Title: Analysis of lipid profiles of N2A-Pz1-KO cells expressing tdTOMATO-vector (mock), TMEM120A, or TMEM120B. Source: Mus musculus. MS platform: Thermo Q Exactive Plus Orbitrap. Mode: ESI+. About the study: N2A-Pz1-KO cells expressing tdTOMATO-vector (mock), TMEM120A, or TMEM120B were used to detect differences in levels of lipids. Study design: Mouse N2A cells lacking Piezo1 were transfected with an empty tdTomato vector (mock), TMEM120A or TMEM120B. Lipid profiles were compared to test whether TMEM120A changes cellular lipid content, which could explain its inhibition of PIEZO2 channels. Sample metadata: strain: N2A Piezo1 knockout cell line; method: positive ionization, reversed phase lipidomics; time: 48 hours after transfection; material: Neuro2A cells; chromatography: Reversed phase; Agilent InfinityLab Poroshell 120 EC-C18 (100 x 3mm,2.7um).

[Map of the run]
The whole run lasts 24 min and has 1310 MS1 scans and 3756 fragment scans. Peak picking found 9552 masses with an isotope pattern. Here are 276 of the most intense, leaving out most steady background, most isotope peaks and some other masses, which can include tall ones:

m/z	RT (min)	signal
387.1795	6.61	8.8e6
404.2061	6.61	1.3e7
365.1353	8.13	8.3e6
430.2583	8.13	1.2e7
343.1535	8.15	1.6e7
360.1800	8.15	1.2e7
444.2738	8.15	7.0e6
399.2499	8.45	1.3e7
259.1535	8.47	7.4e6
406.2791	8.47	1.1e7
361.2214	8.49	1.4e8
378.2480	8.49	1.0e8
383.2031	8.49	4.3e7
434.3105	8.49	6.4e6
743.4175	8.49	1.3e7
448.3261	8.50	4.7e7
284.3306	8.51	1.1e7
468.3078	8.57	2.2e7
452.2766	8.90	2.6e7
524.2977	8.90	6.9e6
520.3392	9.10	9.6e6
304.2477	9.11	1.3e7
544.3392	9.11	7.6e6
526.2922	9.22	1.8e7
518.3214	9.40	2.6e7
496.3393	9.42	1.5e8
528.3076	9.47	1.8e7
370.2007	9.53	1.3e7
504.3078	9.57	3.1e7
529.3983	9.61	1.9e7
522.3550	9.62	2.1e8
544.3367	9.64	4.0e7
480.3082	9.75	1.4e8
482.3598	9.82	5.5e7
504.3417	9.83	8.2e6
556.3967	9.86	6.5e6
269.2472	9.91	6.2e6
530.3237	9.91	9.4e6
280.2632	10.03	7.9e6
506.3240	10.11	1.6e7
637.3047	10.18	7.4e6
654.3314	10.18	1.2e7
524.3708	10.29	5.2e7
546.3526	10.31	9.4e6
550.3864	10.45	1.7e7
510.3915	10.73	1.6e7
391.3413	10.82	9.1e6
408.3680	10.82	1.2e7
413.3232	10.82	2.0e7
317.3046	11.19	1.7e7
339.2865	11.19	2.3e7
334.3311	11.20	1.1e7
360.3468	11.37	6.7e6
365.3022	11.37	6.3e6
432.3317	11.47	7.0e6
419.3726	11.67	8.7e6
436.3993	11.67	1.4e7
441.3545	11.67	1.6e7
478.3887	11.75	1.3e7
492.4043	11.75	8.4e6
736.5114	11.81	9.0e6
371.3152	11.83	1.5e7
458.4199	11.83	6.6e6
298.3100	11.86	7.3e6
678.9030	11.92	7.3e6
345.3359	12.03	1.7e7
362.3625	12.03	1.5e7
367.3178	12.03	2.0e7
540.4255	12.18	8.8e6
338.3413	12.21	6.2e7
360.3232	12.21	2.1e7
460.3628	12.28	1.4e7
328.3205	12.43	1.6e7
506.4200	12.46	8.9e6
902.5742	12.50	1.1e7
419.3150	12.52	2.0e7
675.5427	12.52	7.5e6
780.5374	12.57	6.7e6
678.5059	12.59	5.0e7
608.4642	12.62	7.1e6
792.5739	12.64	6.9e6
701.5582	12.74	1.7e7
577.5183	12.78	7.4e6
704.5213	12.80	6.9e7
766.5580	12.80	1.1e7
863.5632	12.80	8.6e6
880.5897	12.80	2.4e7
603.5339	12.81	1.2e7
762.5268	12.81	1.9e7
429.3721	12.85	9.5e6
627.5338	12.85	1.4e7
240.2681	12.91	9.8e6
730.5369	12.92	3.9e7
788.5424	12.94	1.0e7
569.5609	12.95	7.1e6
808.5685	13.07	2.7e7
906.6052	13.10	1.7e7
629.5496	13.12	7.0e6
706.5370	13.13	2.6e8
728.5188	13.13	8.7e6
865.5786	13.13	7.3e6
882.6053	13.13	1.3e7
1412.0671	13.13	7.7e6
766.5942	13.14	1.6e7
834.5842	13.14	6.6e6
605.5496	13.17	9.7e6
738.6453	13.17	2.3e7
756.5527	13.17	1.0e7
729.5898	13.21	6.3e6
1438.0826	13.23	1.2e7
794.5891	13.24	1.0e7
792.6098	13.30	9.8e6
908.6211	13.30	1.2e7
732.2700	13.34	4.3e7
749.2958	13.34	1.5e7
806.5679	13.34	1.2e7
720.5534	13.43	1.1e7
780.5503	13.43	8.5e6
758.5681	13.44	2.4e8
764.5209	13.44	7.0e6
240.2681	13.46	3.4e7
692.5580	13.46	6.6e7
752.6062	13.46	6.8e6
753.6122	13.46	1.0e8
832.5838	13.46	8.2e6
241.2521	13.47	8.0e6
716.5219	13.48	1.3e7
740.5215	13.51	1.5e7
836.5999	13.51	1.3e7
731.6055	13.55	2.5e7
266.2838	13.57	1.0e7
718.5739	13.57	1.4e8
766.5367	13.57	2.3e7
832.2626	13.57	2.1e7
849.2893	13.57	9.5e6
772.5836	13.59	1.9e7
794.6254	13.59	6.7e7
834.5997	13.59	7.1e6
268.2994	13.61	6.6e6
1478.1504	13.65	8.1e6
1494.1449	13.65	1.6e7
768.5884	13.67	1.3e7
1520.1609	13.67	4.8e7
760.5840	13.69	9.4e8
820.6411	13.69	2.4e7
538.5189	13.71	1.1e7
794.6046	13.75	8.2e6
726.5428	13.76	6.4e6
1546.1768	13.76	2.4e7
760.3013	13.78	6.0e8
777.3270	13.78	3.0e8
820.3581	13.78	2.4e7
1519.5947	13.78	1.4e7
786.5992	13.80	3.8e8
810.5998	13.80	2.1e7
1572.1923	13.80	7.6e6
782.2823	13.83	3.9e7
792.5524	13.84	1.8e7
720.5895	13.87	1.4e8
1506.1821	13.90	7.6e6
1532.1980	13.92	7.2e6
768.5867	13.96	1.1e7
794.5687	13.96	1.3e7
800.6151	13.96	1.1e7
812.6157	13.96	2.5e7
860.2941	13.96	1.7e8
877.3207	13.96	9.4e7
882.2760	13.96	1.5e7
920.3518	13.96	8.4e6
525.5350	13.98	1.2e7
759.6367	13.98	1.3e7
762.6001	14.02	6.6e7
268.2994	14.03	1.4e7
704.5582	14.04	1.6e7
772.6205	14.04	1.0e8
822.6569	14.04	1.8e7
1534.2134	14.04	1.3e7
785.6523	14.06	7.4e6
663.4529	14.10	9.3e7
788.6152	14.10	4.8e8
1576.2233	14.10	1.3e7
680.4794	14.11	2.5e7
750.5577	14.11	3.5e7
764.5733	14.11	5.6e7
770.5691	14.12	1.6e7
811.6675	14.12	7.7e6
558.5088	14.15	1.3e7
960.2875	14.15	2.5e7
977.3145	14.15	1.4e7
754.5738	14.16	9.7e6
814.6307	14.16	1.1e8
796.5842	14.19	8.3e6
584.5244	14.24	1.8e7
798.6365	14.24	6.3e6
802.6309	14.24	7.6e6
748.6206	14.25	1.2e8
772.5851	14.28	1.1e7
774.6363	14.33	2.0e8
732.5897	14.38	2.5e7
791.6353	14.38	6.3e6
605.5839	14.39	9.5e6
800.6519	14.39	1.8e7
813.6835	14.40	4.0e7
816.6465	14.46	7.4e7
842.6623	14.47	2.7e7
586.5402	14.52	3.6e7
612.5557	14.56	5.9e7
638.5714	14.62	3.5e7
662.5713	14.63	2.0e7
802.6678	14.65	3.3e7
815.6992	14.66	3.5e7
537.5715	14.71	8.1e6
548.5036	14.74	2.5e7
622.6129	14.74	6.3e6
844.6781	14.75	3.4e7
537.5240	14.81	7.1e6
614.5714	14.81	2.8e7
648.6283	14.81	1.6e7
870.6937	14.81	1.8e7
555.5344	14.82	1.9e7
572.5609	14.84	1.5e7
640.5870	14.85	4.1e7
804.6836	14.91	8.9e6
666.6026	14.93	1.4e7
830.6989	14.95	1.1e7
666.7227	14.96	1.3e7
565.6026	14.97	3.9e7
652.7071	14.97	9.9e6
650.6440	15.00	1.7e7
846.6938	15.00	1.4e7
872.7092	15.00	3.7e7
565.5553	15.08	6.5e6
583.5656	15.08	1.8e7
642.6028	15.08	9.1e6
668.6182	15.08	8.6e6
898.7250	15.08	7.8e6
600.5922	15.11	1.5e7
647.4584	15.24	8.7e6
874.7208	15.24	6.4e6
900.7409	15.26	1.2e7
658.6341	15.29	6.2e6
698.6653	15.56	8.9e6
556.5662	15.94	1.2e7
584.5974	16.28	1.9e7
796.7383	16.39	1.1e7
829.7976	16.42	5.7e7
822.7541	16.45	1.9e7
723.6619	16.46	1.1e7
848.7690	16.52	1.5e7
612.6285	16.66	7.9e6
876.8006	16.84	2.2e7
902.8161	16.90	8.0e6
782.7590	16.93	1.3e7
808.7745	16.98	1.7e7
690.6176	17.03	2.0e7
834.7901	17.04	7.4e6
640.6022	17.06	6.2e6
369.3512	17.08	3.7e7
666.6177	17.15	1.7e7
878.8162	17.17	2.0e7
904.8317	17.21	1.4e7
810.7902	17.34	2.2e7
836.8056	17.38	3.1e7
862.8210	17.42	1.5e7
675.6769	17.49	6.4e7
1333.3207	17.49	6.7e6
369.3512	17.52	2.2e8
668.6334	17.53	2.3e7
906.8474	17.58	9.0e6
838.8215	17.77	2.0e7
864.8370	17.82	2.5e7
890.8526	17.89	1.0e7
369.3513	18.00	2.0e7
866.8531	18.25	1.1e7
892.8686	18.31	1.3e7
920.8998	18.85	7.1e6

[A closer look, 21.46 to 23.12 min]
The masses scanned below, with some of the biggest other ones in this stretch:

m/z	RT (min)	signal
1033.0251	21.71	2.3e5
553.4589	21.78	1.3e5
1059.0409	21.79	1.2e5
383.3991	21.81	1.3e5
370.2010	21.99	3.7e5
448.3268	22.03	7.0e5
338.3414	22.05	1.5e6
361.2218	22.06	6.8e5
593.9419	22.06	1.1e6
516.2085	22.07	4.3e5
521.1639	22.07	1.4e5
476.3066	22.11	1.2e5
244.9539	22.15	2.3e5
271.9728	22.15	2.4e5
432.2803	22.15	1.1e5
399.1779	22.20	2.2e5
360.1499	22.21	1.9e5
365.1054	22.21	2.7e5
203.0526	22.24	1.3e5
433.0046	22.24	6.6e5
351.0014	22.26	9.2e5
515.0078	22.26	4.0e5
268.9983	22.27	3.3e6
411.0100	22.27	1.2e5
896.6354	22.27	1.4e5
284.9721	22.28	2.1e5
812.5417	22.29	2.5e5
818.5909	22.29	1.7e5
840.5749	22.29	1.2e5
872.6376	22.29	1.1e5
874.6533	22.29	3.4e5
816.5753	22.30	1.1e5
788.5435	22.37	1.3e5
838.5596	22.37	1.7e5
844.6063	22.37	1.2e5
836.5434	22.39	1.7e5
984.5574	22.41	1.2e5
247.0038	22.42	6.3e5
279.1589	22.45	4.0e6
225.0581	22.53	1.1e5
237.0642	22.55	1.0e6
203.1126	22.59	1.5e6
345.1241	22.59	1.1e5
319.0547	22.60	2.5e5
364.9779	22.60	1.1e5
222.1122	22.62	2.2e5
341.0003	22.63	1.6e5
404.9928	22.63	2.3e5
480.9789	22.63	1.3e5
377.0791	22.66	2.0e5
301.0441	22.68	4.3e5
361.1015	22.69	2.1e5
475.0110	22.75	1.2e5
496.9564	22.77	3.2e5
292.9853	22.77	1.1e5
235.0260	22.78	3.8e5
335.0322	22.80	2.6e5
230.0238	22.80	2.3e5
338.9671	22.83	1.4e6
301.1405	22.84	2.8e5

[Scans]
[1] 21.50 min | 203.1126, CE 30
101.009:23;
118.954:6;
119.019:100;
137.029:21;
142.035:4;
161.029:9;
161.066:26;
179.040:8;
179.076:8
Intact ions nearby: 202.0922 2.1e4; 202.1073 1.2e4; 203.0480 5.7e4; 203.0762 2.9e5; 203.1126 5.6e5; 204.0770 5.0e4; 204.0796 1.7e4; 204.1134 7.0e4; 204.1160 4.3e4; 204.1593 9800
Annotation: Reads as magnesium adduct ion (MgC8H19O4+).

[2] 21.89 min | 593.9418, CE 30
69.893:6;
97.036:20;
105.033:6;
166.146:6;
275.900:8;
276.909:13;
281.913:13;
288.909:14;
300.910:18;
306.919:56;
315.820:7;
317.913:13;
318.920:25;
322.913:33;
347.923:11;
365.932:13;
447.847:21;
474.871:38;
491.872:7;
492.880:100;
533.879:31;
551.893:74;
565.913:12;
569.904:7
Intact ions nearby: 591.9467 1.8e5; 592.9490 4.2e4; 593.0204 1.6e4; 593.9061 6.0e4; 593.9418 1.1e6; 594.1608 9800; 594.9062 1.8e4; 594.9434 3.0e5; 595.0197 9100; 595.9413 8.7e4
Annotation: Reads as inorganic or metal-containing ion.

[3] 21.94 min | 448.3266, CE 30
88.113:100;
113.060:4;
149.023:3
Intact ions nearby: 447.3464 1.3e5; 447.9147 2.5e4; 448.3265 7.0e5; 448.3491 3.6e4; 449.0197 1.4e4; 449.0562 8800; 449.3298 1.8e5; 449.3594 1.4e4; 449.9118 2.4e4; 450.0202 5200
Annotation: Small ions: 88.113 C5H14N+. Tentative formulas, best first: C23H46NO7+, score 0.88.

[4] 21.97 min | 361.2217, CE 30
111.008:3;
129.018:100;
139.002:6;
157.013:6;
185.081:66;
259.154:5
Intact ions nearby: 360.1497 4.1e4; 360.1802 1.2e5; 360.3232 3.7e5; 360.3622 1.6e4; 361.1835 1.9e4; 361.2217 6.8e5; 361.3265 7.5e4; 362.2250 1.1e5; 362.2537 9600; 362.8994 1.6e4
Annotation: Level 2: Tributyl citrate | C18H32O7 | [M+H]+ | CCCCOC(=O)CC(O)(CC(=O)OCCCC)C(=O)OCCCC. Compound class: Carboxylic acids and derivatives.
Annotated peaks:
m/z 185.081 C9H13O4+
m/z 157.013 C6H5O5+
m/z 129.018 C5H5O4+
m/z 111.008 C5H3O3+

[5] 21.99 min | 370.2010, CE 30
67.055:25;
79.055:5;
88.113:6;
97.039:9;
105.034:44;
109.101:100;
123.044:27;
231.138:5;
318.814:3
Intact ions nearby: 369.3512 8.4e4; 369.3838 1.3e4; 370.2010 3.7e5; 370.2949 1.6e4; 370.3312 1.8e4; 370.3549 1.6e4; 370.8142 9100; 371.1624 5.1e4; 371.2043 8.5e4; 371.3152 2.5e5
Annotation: Ion formula C22H28NO4+; adduct and structure open. Likely class: Benzene and substituted derivatives.
Annotated peaks:
m/z 231.138 C15H19O2+
m/z 123.044 C7H7O2+
m/z 109.101 C8H13+
m/z 105.034 C7H5O+
m/z 79.055 C6H7+
m/z 67.055 C5H7+

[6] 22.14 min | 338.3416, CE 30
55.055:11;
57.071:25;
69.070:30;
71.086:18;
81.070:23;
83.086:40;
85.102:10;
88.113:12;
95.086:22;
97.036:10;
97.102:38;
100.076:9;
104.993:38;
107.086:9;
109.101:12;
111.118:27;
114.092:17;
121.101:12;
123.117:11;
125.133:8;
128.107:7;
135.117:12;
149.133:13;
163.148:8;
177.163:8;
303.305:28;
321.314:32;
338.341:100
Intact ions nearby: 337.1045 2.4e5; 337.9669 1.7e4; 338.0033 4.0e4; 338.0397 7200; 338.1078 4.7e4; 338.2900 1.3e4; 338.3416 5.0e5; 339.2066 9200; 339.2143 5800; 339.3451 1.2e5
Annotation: Lipid FA 22:1 amide (C22H43NO, [M+H]+); chains and positions are not fixed.
Annotated peaks:
m/z 338.341 C22H44NO+ (precursor)
m/z 303.305 C22H39+ (loss of H2O + NH3)
m/z 177.163 C13H21+
m/z 163.148 C12H19+
m/z 149.133 C11H17+
m/z 135.117 C10H15+
m/z 128.107 C7H14NO+
m/z 125.133 C9H17+
m/z 123.117 C9H15+
m/z 121.101 C9H13+
m/z 114.092 C6H12NO+
m/z 111.118 C8H15+
m/z 109.101 C8H13+
m/z 107.086 C8H11+
m/z 100.076 C5H10NO+
m/z 97.102 C7H13+
m/z 95.086 C7H11+
m/z 88.113 C5H14N+
m/z 85.102 C6H13+
m/z 83.086 C6H11+
m/z 81.070 C6H9+
m/z 71.086 C5H11+
m/z 69.070 C5H9+
m/z 57.071 C4H9+
m/z 55.055 C4H7+

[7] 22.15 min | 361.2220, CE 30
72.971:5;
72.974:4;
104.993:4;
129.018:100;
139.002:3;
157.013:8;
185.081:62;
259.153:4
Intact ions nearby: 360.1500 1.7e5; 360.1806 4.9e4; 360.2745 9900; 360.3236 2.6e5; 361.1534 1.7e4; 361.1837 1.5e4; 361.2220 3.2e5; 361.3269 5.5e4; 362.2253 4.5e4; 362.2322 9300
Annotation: Tributyl citrate, CCCCOC(=O)CC(O)(CC(=O)OCCCC)C(=O)OCCCC or a close isomer (C18H32O7, [M+H]+). Likely class: Carboxylic acids and derivatives.
Ranked candidates for C18H32O7 [M+H]+:
Tributyl citrate, CCCCOC(=O)CC(O)(CC(=O)OCCCC)C(=O)OCCCC: 50%
tris(2-methylpropyl) 2-hydroxypropane-1,2,3-tricarboxylate, CC(C)COC(=O)CC(O)(CC(=O)OCC(C)C)C(=O)OCC(C)C: 5%
not listed: 45%
Annotated peaks:
m/z 185.081 C9H13O4+
m/z 157.013 C6H5O5+
m/z 129.018 C5H5O4+

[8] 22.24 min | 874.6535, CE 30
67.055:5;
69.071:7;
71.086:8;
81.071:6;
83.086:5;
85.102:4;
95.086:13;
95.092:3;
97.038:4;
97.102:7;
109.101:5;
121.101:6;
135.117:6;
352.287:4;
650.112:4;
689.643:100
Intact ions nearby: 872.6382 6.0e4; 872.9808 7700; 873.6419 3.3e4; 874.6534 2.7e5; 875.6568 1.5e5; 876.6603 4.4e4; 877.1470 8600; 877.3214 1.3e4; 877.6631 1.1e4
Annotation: Level 3: PS 42:1 | C48H92NO10P | [M+H]+. Only the total of carbons and double bonds is known.
Annotated peaks:
m/z 135.117 C10H15+
m/z 121.101 C9H13+
m/z 109.101 C8H13+
m/z 97.102 C7H13+
m/z 95.086 C7H11+
m/z 85.102 C6H13+
m/z 83.086 C6H11+
m/z 81.071 C6H9+
m/z 71.086 C5H11+
m/z 69.071 C5H9+
m/z 67.055 C5H7+

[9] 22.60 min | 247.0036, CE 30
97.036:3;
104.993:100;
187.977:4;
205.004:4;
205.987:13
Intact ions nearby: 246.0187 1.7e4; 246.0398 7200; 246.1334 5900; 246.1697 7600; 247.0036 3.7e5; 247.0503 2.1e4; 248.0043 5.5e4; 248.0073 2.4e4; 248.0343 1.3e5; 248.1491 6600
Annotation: Tentative formulas, best first: C5H12O7PS+, score 0.11.

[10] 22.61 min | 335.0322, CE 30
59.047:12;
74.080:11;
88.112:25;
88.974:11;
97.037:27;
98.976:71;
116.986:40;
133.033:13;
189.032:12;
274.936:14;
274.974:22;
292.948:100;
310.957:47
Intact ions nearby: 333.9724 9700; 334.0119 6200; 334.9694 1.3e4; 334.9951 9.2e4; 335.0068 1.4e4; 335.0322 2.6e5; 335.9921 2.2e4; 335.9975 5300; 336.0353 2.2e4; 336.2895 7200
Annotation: Reads as inorganic or metal-containing ion.

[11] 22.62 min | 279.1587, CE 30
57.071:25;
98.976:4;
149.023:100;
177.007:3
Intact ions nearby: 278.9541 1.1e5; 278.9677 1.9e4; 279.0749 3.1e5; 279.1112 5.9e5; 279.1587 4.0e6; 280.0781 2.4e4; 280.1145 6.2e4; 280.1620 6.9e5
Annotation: [M+H]+ of C16H22O4; best candidate, uncertain: MEHP, CCCCC(CC)COC(=O)c1ccccc1C(=O)O. Likely class: Benzene and substituted derivatives.
Ranked candidates for C16H22O4 [M+H]+:
MEHP, CCCCC(CC)COC(=O)c1ccccc1C(=O)O: 54%
Dibutyl phthalate, CCCCOC(=O)c1ccccc1C(=O)OCCCC: 8%
Octyl hydrogen phthalate, CCCCCCCCOC(=O)c1ccccc1C(=O)O: 6%
Diisobutyl phthalate, CC(C)COC(=O)c1ccccc1C(=O)OCC(C)C: 4%
not listed: 28%
Annotated peaks:
m/z 149.023 C8H5O3+
m/z 57.071 C4H9+

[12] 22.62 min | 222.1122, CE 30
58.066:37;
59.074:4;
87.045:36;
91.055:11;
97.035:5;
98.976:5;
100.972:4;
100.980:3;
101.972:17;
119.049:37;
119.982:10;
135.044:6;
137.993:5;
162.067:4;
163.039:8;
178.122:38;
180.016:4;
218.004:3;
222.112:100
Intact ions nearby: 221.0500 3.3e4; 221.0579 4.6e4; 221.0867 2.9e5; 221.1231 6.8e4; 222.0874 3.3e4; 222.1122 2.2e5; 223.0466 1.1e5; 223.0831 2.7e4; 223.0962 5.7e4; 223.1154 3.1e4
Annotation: Ion formula C12H16NO3+; adduct and structure open.
Annotated peaks:
m/z 222.112 C12H16NO3+ (precursor)
m/z 178.122 C11H16NO+ (loss of CO2)
m/z 163.039 C9H7O3+ (loss of C3H9N)
m/z 135.044 C8H7O2+ (loss of C4H9NO)
m/z 119.049 C8H7O+
m/z 91.055 C7H7+
m/z 87.045 C4H7O2+
m/z 58.066 C3H8N+

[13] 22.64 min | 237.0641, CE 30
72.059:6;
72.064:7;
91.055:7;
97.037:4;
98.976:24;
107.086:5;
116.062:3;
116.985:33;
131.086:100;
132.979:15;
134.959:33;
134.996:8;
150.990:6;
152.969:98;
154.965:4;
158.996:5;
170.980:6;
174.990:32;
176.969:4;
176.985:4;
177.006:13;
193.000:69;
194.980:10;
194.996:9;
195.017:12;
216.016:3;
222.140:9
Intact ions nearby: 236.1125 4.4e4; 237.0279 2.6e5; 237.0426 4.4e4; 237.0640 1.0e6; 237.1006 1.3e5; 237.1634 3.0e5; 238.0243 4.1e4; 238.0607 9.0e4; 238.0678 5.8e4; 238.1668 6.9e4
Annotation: Small ions: 91.055 C7H7+.

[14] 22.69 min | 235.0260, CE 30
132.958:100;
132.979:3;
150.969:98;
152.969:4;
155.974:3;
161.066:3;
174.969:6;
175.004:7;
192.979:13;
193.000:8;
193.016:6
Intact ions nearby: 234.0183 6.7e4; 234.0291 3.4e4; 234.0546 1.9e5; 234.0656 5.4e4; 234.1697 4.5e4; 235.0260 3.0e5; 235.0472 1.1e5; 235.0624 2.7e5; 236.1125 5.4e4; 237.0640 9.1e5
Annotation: Reads as inorganic or metal-containing ion. The spectrum may be mixed.

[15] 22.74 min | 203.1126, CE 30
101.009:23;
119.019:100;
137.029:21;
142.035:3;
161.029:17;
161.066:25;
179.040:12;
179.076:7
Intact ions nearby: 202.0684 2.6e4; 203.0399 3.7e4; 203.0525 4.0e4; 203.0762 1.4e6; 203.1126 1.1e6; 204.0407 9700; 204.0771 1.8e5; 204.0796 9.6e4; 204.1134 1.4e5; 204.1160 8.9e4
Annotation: Reads as magnesium adduct ion (MgC8H19O4+). The spectrum may be mixed.

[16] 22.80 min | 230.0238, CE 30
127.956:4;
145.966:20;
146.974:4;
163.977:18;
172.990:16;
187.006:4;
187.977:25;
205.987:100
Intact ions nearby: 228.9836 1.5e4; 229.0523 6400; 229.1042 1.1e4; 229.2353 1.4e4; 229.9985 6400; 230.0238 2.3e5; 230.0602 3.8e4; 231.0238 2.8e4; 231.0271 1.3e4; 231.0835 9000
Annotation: Reads as inorganic or metal-containing ion.

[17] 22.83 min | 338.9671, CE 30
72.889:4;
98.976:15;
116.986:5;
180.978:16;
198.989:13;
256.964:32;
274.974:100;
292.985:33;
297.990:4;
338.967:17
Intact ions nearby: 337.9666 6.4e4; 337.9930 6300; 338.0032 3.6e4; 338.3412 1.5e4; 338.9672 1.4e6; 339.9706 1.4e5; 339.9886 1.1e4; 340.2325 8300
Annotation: Reads as inorganic or metal-containing ion.

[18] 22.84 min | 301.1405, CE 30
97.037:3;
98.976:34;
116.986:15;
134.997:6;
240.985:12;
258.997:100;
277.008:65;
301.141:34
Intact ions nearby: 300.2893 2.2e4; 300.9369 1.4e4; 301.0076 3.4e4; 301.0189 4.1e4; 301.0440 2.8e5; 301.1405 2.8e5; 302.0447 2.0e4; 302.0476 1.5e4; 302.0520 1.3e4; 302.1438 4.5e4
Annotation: Ion formula C16H22NaO4+; adduct and structure open. Another ion of the same compound would help confirm this. Some main peaks are unassigned, so the spectrum may be mixed. The spectrum may be mixed.

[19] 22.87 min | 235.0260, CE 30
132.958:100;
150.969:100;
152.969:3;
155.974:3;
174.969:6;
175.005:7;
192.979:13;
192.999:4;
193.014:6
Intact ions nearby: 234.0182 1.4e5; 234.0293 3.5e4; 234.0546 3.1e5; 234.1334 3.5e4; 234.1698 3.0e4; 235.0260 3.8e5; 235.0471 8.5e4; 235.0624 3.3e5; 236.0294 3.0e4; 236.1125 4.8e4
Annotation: Reads as inorganic or metal-containing ion. The spectrum may be mixed.

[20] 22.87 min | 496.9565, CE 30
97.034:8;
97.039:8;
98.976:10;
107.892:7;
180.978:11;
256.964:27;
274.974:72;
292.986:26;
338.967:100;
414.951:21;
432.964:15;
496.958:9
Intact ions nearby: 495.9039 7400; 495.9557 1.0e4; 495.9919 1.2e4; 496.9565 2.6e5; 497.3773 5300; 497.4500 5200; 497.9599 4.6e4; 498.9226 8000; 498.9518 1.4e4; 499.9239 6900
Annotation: Reads as inorganic or metal-containing ion.

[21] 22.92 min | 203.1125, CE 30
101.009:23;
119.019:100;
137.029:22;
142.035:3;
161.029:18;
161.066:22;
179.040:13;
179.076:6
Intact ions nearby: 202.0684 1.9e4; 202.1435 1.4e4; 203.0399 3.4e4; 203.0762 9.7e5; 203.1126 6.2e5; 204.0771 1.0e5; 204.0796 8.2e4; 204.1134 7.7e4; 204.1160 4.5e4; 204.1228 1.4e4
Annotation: Reads as magnesium adduct ion (MgC8H19O4+). The spectrum may be mixed.

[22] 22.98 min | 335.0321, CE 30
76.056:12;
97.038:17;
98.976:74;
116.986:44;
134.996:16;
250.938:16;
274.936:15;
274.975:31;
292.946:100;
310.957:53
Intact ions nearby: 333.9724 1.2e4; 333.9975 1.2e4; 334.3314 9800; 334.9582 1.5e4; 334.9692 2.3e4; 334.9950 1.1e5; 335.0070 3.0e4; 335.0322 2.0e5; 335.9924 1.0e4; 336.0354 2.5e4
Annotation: Reads as inorganic or metal-containing ion.

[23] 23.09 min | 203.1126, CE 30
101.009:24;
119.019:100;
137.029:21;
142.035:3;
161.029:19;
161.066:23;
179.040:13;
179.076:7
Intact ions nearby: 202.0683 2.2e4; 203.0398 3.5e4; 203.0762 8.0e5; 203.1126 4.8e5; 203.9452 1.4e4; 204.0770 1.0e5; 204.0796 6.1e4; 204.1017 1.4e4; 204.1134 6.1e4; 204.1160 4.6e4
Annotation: Reads as magnesium adduct ion (MgC8H19O4+). The spectrum may be mixed.

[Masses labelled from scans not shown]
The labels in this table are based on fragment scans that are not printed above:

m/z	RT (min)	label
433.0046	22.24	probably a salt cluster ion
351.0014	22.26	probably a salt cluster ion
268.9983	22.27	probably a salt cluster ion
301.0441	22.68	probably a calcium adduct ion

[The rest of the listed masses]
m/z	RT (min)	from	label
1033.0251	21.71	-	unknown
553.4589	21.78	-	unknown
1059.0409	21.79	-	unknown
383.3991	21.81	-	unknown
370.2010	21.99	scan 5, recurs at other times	C22H28NO4+ (perhaps background, or a peak's tail)
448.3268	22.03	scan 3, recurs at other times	unknown (perhaps background, or a peak's tail)
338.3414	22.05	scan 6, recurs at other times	FA 22:1 amide, C22H43NO [M+H]+, usually a lab contaminant (perhaps background, or a peak's tail)
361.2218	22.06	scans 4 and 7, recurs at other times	putatively Tributyl citrate, C18H32O7 [M+H]+, usually a lab contaminant (perhaps background, or a peak's tail)
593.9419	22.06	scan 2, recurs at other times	probably an inorganic or metal-containing ion (perhaps background, or a peak's tail)
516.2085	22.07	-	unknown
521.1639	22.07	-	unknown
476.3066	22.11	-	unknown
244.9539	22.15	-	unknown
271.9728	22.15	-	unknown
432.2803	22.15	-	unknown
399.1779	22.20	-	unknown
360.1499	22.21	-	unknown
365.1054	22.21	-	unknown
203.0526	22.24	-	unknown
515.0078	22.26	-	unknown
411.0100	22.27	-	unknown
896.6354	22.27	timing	probably [M+Na]+ of the molecule that gives 874.6533 (PS 42:1)
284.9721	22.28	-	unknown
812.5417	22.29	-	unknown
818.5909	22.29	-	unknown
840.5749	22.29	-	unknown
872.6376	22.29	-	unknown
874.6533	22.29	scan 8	PS 42:1, C48H92NO10P [M+H]+
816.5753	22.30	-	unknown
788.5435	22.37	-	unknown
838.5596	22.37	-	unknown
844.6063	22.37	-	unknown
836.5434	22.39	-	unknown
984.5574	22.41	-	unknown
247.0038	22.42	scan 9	unknown
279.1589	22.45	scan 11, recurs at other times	tentatively MEHP, C16H22O4 [M+H]+, usually a lab contaminant (perhaps background, or a peak's tail)
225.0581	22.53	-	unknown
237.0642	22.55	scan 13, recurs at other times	unknown (perhaps background, or a peak's tail)
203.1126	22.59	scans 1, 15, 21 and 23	probably a magnesium adduct ion
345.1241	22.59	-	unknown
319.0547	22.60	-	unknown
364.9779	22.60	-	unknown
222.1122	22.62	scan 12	C12H16NO3+
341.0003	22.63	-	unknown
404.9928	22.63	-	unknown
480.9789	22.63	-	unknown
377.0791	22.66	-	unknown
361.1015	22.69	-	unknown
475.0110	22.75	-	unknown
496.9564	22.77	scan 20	probably an inorganic or metal-containing ion
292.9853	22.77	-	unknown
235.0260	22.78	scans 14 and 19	probably an inorganic or metal-containing ion
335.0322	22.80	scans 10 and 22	probably an inorganic or metal-containing ion
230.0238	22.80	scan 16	probably an inorganic or metal-containing ion
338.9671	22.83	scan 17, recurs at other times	probably an inorganic or metal-containing ion (perhaps background, or a peak's tail)
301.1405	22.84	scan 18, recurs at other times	probably C16H22NaO4+ (the spectrum may be mixed) (perhaps background, or a peak's tail)

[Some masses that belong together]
- At 22.29 min, 2 masses probably come from one molecule, PS 42:1 (C48H92NO10P): 874.6533 [M+H]+ and 896.6354 [M+Na]+.